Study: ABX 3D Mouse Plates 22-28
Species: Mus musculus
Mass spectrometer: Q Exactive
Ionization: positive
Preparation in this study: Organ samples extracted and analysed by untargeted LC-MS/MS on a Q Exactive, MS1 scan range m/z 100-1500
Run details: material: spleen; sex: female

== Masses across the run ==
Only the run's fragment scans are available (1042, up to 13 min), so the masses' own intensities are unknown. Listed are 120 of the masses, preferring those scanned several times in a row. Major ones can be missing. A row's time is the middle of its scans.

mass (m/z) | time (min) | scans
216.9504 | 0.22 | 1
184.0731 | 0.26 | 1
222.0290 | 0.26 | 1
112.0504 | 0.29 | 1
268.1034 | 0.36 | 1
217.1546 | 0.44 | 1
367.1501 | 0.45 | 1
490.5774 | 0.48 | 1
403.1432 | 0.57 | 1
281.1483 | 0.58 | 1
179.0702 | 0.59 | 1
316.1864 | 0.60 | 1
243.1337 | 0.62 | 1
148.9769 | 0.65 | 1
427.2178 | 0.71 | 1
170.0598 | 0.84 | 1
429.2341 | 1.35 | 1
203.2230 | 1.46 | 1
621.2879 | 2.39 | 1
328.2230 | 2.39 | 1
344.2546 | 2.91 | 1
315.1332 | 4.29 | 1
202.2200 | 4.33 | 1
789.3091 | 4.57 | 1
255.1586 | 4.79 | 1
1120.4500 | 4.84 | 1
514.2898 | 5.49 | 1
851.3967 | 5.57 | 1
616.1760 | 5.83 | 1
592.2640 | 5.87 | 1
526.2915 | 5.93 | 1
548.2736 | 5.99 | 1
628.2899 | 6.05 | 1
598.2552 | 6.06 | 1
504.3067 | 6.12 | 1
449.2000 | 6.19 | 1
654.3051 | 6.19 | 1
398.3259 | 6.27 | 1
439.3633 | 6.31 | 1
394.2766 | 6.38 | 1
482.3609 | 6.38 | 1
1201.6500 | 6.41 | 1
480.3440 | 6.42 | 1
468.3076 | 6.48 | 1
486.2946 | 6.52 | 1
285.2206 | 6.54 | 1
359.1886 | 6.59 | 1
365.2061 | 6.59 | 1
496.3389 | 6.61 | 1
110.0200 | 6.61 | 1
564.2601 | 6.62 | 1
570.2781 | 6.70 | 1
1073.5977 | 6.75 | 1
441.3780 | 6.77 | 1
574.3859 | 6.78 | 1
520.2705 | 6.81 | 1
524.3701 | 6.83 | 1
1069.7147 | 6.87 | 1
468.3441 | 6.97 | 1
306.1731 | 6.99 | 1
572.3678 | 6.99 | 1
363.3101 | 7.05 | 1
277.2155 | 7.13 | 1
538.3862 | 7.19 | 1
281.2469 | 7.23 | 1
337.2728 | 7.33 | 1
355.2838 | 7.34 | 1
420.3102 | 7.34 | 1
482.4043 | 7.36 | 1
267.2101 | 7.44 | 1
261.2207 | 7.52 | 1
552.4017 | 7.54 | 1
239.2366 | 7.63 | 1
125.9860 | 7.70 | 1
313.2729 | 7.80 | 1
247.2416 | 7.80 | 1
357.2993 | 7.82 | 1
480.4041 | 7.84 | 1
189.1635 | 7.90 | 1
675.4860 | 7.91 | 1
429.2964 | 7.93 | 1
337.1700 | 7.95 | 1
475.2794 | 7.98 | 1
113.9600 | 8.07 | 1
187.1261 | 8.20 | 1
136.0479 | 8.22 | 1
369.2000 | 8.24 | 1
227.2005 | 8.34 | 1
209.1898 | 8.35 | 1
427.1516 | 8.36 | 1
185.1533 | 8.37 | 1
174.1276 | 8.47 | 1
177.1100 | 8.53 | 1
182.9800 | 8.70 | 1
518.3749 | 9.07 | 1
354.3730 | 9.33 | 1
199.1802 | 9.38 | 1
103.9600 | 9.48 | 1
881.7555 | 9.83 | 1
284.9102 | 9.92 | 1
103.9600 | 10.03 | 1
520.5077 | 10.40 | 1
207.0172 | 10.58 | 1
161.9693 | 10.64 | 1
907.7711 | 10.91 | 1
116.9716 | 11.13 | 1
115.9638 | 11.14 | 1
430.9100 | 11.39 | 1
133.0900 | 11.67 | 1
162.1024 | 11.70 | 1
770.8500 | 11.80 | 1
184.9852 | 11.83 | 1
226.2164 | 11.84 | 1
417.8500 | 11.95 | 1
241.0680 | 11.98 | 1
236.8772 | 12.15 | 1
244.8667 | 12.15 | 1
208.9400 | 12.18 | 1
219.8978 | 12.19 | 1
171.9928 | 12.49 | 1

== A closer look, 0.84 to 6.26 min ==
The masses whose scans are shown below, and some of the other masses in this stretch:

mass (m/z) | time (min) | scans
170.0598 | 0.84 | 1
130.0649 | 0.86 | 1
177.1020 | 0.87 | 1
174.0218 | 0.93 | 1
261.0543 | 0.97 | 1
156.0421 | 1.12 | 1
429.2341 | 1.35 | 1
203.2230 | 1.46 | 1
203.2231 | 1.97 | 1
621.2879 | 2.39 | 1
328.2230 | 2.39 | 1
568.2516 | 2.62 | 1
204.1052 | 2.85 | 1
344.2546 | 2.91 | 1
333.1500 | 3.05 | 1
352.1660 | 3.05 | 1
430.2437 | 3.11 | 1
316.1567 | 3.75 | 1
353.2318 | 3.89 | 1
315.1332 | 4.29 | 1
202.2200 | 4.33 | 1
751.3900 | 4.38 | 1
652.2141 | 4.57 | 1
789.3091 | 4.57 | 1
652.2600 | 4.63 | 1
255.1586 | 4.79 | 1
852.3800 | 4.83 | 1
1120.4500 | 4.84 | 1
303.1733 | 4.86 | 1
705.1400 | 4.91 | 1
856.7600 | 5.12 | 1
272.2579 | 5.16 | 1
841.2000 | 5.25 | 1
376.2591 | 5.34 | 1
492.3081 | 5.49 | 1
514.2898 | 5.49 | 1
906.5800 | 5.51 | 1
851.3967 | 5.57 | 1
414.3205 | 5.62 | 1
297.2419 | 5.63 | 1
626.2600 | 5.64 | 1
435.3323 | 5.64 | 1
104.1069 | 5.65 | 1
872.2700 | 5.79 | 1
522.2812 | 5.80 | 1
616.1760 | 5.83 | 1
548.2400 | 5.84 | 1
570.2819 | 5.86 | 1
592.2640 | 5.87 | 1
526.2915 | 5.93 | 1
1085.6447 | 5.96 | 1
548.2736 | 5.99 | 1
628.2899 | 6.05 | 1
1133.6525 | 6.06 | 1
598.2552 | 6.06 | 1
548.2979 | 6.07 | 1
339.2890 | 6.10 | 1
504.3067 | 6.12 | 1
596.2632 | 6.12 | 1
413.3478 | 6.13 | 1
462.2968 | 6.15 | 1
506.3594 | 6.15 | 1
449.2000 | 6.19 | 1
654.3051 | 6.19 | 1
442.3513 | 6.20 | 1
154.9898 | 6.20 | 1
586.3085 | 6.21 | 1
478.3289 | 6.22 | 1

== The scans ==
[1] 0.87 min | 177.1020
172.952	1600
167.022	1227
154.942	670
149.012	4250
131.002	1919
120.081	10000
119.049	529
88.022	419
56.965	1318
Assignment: Best ion formula, uncertain: C10H13N2O+. Much of the strong signal is not assigned to this ion.

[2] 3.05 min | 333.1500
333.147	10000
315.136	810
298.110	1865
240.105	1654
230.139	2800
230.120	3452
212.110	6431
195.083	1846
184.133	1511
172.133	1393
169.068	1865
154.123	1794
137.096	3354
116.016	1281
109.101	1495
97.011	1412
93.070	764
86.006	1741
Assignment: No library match. Formula: undetermined. Low-mass fragments fit 137.096 C9H13O+, 109.101 C8H13+, 93.070 C7H9+.

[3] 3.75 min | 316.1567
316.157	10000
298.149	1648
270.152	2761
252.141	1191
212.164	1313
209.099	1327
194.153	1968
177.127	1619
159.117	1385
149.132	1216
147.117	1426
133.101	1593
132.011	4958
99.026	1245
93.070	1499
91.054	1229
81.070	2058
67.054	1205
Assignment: C15H26NO4S+; most likely C15H25NO4S as [M+H]+. No structure assigned. Likely class: Carboxylic acids and derivatives.
Ranked candidates for C15H25NO4S [M+H]+:
- 11% O=C(O)CCCCCCC=CCCC1NC(C(=O)O)CS1 (in silico)
- 89% not listed
Annotated peaks:
- 67.054 C5H7+
- 81.070 C6H9+
- 91.054 C7H7+
- 93.070 C7H9+
- 99.026 C5H7S+
- 132.011 C4H6NO2S+ (C11H20O2 lost)
- 133.101 C10H13+ (C5H13NO4S lost)
- 147.117 C11H15+ (C4H11NO4S lost)
- 149.132 C11H17+ (C4H9NO4S lost)
- 159.117 C12H15+
- 177.127 C12H17O+ (C3H9NO3S lost)
- 194.153 C12H20NO+ (C3H6O3S lost)
- 209.099 C12H17OS+ (C3H9NO3 lost)
- 212.164 C12H22NO2+ (C3H4O2S lost)
- 252.141 C14H22NOS+ (CH2O2 + H2O lost)
- 270.152 C14H24NO2S+ (CH2O2 lost)
- 316.157 C15H26NO4S+ precursor

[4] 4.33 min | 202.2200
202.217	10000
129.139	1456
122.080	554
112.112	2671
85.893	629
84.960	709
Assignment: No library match. Formula: undetermined.

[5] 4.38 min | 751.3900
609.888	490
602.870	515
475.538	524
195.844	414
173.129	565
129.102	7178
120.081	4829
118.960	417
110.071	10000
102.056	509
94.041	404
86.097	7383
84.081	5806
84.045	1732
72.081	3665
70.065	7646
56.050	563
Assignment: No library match. Formula: undetermined. Low-mass fragments fit 173.129 C8H17N2O2+, 129.102 C6H13N2O+, 120.081 C8H10N+, 110.071 C5H8N3+, 86.097 C5H12N+, 84.081 C5H10N+, 84.045 C4H6NO+, 72.081 C4H10N+, 70.065 C4H8N+.

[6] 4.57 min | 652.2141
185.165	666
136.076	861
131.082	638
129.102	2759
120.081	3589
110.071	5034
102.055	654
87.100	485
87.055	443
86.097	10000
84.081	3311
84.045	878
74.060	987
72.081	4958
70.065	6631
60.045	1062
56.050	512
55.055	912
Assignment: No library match. Formula: undetermined. Low-mass fragments fit 136.076 C8H10NO+, 131.082 C5H11N2O2+, 129.102 C6H13N2O+, 120.081 C8H10N+, 110.071 C5H8N3+, 102.055 C4H8NO2+, 86.097 C5H12N+, 84.081 C5H10N+, 84.045 C4H6NO+, 74.060 C3H8NO+, 72.081 C4H10N+, 70.065 C4H8N+, 60.045 C2H6NO+, 56.050 C3H6N+, 55.055 C4H7+.

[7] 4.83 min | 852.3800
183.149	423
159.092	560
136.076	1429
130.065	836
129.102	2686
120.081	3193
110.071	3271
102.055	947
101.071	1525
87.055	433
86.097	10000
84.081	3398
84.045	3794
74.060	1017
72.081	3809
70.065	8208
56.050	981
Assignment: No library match. Formula: undetermined. Low-mass fragments fit 136.076 C8H10NO+, 130.065 C9H8N+, 129.102 C6H13N2O+, 120.081 C8H10N+, 110.071 C5H8N3+, 102.055 C4H8NO2+, 101.071 C4H9N2O+, 86.097 C5H12N+, 84.081 C5H10N+, 84.045 C4H6NO+, 74.060 C3H8NO+, 72.081 C4H10N+, 70.065 C4H8N+, 56.050 C3H6N+.

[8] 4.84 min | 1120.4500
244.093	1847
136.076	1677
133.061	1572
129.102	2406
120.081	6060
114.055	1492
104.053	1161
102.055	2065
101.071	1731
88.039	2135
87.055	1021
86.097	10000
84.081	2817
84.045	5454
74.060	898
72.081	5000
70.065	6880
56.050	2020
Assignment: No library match. Formula: undetermined. Low-mass fragments fit 136.076 C8H10NO+, 129.102 C6H13N2O+, 120.081 C8H10N+, 114.055 C5H8NO2+, 102.055 C4H8NO2+, 101.071 C4H9N2O+, 88.039 C3H6NO2+, 87.055 C3H7N2O+, 86.097 C5H12N+, 84.081 C5H10N+, 84.045 C4H6NO+, 74.060 C3H8NO+, 72.081 C4H10N+, 70.065 C4H8N+, 56.050 C3H6N+.

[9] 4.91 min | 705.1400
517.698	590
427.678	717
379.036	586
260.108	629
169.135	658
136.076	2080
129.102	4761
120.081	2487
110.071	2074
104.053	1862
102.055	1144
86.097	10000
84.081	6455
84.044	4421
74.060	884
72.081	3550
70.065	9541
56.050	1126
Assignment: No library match. Formula: undetermined. Low-mass fragments fit 136.076 C8H10NO+, 129.102 C6H13N2O+, 120.081 C8H10N+, 110.071 C5H8N3+, 102.055 C4H8NO2+, 86.097 C5H12N+, 84.081 C5H10N+, 84.044 C4H6NO+, 74.060 C3H8NO+, 72.081 C4H10N+, 70.065 C4H8N+, 56.050 C3H6N+.

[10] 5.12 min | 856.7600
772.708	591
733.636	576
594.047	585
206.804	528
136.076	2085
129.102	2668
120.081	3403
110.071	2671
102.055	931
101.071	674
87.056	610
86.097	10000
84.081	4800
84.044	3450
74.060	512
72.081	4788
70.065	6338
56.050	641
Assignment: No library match. Formula: undetermined. Low-mass fragments fit 136.076 C8H10NO+, 129.102 C6H13N2O+, 120.081 C8H10N+, 110.071 C5H8N3+, 102.055 C4H8NO2+, 101.071 C4H9N2O+, 87.056 C3H7N2O+, 86.097 C5H12N+, 84.081 C5H10N+, 84.044 C4H6NO+, 74.060 C3H8NO+, 72.081 C4H10N+, 70.065 C4H8N+, 56.050 C3H6N+.

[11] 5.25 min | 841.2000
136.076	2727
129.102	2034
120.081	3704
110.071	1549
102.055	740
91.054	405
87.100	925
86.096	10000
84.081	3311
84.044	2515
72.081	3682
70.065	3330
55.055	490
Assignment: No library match. Formula: undetermined. Low-mass fragments fit 136.076 C8H10NO+, 129.102 C6H13N2O+, 120.081 C8H10N+, 110.071 C5H8N3+, 102.055 C4H8NO2+, 86.096 C5H12N+, 84.081 C5H10N+, 84.044 C4H6NO+, 72.081 C4H10N+, 70.065 C4H8N+.

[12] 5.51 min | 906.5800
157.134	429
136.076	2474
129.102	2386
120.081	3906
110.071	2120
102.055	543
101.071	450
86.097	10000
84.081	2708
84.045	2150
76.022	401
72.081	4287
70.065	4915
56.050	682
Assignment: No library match. Formula: undetermined. Low-mass fragments fit 136.076 C8H10NO+, 129.102 C6H13N2O+, 120.081 C8H10N+, 110.071 C5H8N3+, 102.055 C4H8NO2+, 86.097 C5H12N+, 84.081 C5H10N+, 84.045 C4H6NO+, 72.081 C4H10N+, 70.065 C4H8N+, 56.050 C3H6N+.

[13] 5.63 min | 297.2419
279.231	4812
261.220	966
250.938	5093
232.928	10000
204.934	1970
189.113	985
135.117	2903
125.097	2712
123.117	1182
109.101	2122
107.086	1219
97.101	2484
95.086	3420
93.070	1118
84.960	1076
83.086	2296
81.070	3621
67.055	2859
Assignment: The ion is C18H33O3+.
Annotated peaks:
- 67.055 C5H7+
- 81.070 C6H9+
- 83.086 C6H11+
- 93.070 C7H9+
- 95.086 C7H11+
- 97.101 C7H13+
- 107.086 C8H11+ (C10H22O3 lost)
- 109.101 C8H13+ (C10H20O3 lost)
- 123.117 C9H15+ (C9H18O3 lost)
- 125.097 C8H13O+ (C10H20O2 lost)
- 135.117 C10H15+ (C8H18O3 lost)
- 279.231 C18H31O2+ (H2O lost)

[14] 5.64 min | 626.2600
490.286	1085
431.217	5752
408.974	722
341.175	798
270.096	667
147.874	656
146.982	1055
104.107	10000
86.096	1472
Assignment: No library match. Formula: undetermined. Low-mass fragments fit 104.107 C5H14NO+, 86.096 C5H12N+.

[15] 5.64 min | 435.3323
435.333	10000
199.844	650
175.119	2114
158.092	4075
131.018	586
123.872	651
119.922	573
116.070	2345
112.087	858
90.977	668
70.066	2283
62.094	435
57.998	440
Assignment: C24H43N4O3+; most likely C24H42N4O3 as [M+H]+. No structure assigned. Likely class: Carboxylic acids and derivatives.
Annotated peaks:
- 70.066 C4H8N+
- 112.087 C5H10N3+
- 116.070 C5H10NO2+
- 158.092 C6H12N3O2+
- 175.119 C6H15N4O2+
- 435.333 C24H43N4O3+ precursor

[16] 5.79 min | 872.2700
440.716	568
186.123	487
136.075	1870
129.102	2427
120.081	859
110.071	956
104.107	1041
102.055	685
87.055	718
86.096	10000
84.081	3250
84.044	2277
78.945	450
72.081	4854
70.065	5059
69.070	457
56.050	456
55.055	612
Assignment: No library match. Formula: undetermined. Low-mass fragments fit 136.075 C8H10NO+, 129.102 C6H13N2O+, 120.081 C8H10N+, 110.071 C5H8N3+, 104.107 C5H14NO+, 102.055 C4H8NO2+, 87.055 C3H7N2O+, 86.096 C5H12N+, 84.081 C5H10N+, 84.044 C4H6NO+, 72.081 C4H10N+, 70.065 C4H8N+.

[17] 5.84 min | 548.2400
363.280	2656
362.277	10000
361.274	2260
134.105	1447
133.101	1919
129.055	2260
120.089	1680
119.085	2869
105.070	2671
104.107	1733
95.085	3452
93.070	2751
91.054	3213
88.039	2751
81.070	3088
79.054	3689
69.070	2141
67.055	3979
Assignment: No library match. Formula: undetermined. Low-mass fragments fit 133.101 C10H13+, 129.055 C6H9O3+, 119.085 C9H11+, 105.070 C8H9+, 104.107 C5H14NO+, 95.085 C7H11+, 93.070 C7H9+, 91.054 C7H7+, 88.039 C3H6NO2+, 81.070 C6H9+, 79.054 C6H7+, 69.070 C5H9+, 67.055 C5H7+.

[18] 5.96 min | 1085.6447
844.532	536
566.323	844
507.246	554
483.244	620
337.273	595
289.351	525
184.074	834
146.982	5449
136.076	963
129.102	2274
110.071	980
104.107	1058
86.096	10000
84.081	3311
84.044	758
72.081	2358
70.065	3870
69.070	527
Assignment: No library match. Formula: undetermined. Low-mass fragments fit 136.076 C8H10NO+, 129.102 C6H13N2O+, 110.071 C5H8N3+, 104.107 C5H14NO+, 86.096 C5H12N+, 84.081 C5H10N+, 84.044 C4H6NO+, 72.081 C4H10N+, 70.065 C4H8N+, 69.070 C5H9+.

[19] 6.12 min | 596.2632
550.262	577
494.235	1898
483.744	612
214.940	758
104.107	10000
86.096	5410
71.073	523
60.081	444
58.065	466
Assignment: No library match. Candidate ion formulas, none certain: C24H42N3O14+, score 0.16. Low-mass fragments fit 104.107 C5H14NO+, 86.096 C5H12N+.

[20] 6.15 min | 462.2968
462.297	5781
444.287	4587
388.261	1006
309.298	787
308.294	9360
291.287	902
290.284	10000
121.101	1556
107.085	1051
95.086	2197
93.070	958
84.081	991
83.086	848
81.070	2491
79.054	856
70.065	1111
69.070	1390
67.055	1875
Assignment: Likely the lipid LPE O-18:3 (C23H44NO6P, [M+H]+).
Annotated peaks:
- 67.055 C5H7+
- 69.070 C5H9+
- 70.065 C4H8N+
- 79.054 C6H7+
- 81.070 C6H9+
- 83.086 C6H11+
- 84.081 C5H10N+
- 93.070 C7H9+
- 95.086 C7H11+
- 107.085 C8H11+
- 121.101 C9H13+
- 290.284 C20H36N+ (C3H9O6P lost)
- 308.294 C20H38NO+ (C3H7O5P lost)
- 388.261 C20H39NO4P+ (C3H6O2 lost)
- 444.287 C23H43NO5P+ (H2O lost)
- 462.297 C23H45NO6P+ precursor

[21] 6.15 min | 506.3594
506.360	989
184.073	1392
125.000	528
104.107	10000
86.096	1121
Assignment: Likely the lipid LPC O-18:2 (C26H52NO6P, [M+H]+).
Annotated peaks:
- 86.096 C5H12N+
- 104.107 C5H14NO+
- 125.000 C2H6O4P+
- 184.073 C5H15NO4P+
- 506.360 C26H53NO6P+ precursor

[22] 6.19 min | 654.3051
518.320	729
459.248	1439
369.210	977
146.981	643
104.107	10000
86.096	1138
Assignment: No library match. Formula: undetermined. Low-mass fragments fit 104.107 C5H14NO+, 86.096 C5H12N+.

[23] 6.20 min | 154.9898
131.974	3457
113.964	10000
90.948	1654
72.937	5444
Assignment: Reads as inorganic or metal-containing ion.

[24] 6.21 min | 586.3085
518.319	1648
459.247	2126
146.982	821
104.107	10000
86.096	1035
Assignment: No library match. Formula: undetermined. Low-mass fragments fit 104.107 C5H14NO+, 86.096 C5H12N+.

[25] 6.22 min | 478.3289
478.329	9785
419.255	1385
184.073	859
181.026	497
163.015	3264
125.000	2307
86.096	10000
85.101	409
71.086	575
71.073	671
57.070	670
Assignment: Likely the lipid LPC 16:0 (C24H50NO7P, [M+H-H2O]+).
Annotated peaks:
- 57.070 C4H9+
- 71.086 C5H11+
- 85.101 C6H13+
- 86.096 C5H12N+
- 125.000 C2H6O4P+
- 163.015 C5H8O4P+
- 181.026 C5H10O5P+
- 184.073 C5H15NO4P+
- 419.255 C21H40O6P+ (C3H9N lost)
- 478.329 C24H49NO6P+ precursor

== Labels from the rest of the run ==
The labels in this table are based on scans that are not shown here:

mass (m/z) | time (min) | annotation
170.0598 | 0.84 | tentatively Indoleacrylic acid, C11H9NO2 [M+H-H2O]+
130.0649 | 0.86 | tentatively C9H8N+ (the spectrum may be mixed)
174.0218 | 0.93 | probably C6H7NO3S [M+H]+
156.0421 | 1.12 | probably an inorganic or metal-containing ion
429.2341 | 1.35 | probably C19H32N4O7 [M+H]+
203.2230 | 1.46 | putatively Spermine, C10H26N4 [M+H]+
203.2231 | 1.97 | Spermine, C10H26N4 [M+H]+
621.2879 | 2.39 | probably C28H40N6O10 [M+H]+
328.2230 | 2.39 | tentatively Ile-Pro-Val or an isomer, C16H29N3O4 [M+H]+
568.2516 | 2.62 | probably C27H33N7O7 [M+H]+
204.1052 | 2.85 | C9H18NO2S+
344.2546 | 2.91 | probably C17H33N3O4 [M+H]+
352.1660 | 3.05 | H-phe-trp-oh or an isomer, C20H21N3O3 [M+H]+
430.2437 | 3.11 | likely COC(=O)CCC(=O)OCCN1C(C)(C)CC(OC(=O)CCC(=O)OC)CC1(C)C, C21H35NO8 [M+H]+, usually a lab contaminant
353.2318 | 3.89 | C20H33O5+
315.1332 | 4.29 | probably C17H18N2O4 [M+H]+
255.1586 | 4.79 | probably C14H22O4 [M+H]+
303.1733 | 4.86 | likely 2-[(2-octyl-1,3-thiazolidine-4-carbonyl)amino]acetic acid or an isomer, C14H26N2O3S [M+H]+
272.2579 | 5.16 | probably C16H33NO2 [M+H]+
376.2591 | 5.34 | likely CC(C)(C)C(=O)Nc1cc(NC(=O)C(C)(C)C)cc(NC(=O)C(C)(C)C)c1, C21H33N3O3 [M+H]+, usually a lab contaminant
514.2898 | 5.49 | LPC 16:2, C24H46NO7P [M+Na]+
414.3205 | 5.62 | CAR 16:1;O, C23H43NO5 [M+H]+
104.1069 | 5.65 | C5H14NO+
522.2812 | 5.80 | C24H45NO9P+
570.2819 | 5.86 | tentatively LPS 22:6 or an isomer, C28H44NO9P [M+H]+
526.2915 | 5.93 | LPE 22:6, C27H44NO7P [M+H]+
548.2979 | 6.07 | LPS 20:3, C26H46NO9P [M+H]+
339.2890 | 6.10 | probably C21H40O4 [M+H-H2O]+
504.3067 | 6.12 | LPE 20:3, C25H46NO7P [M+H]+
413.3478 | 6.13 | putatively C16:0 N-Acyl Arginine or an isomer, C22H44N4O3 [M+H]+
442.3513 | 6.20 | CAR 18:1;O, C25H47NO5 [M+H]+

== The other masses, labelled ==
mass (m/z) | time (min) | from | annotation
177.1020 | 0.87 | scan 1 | tentatively C10H13N2O+ (the spectrum may be mixed)
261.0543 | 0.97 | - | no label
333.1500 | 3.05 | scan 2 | no label
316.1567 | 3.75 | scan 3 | probably C15H25NO4S [M+H]+
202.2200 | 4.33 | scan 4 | no label
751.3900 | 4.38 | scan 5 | no label
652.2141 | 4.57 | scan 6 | no label
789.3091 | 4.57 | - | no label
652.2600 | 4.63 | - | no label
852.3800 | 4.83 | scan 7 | no label
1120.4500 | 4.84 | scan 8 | no label
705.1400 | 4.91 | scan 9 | no label
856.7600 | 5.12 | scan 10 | no label
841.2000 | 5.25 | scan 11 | no label
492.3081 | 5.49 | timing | probably [M+H]+ of the molecule that gives 514.2898 (LPC 16:2)
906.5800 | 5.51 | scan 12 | no label
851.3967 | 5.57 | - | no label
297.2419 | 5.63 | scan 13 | C18H33O3+
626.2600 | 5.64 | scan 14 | no label
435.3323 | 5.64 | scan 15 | probably C24H42N4O3 [M+H]+
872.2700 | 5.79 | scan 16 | no label
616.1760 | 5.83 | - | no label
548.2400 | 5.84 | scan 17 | no label
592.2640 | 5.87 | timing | probably [M+Na]+ of the molecule that gives 570.2819 (tentatively LPS 22:6 or an isomer)
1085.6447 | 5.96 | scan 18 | no label
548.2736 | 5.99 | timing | probably [M+Na]+ of the molecule that gives 526.2915 (LPE 22:6)
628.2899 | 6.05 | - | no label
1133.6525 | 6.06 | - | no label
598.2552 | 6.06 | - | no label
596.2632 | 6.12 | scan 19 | no label
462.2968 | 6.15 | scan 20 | likely LPE O-18:3, C23H44NO6P [M+H]+
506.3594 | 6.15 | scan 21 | likely LPC O-18:2, C26H52NO6P [M+H]+
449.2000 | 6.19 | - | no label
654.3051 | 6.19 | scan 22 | no label
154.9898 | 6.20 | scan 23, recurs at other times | probably an inorganic or metal-containing ion (perhaps background, or a peak's tail)
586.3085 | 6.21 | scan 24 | no label
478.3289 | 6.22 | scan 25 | likely LPC 16:0, C24H50NO7P [M+H-H2O]+

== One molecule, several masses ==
- At 5.49 min, 2 masses probably come from one molecule, LPC 16:2 (C24H46NO7P): 514.2898 [M+Na]+ and 492.3081 [M+H]+.
- At 5.86 min, 2 masses probably come from one molecule, tentatively LPS 22:6 or an isomer (C28H44NO9P): 570.2819 [M+H]+ and 592.2640 [M+Na]+.
- At 5.93 min, 2 masses probably come from one molecule, LPE 22:6 (C27H44NO7P): 526.2915 [M+H]+ and 548.2736 [M+Na]+.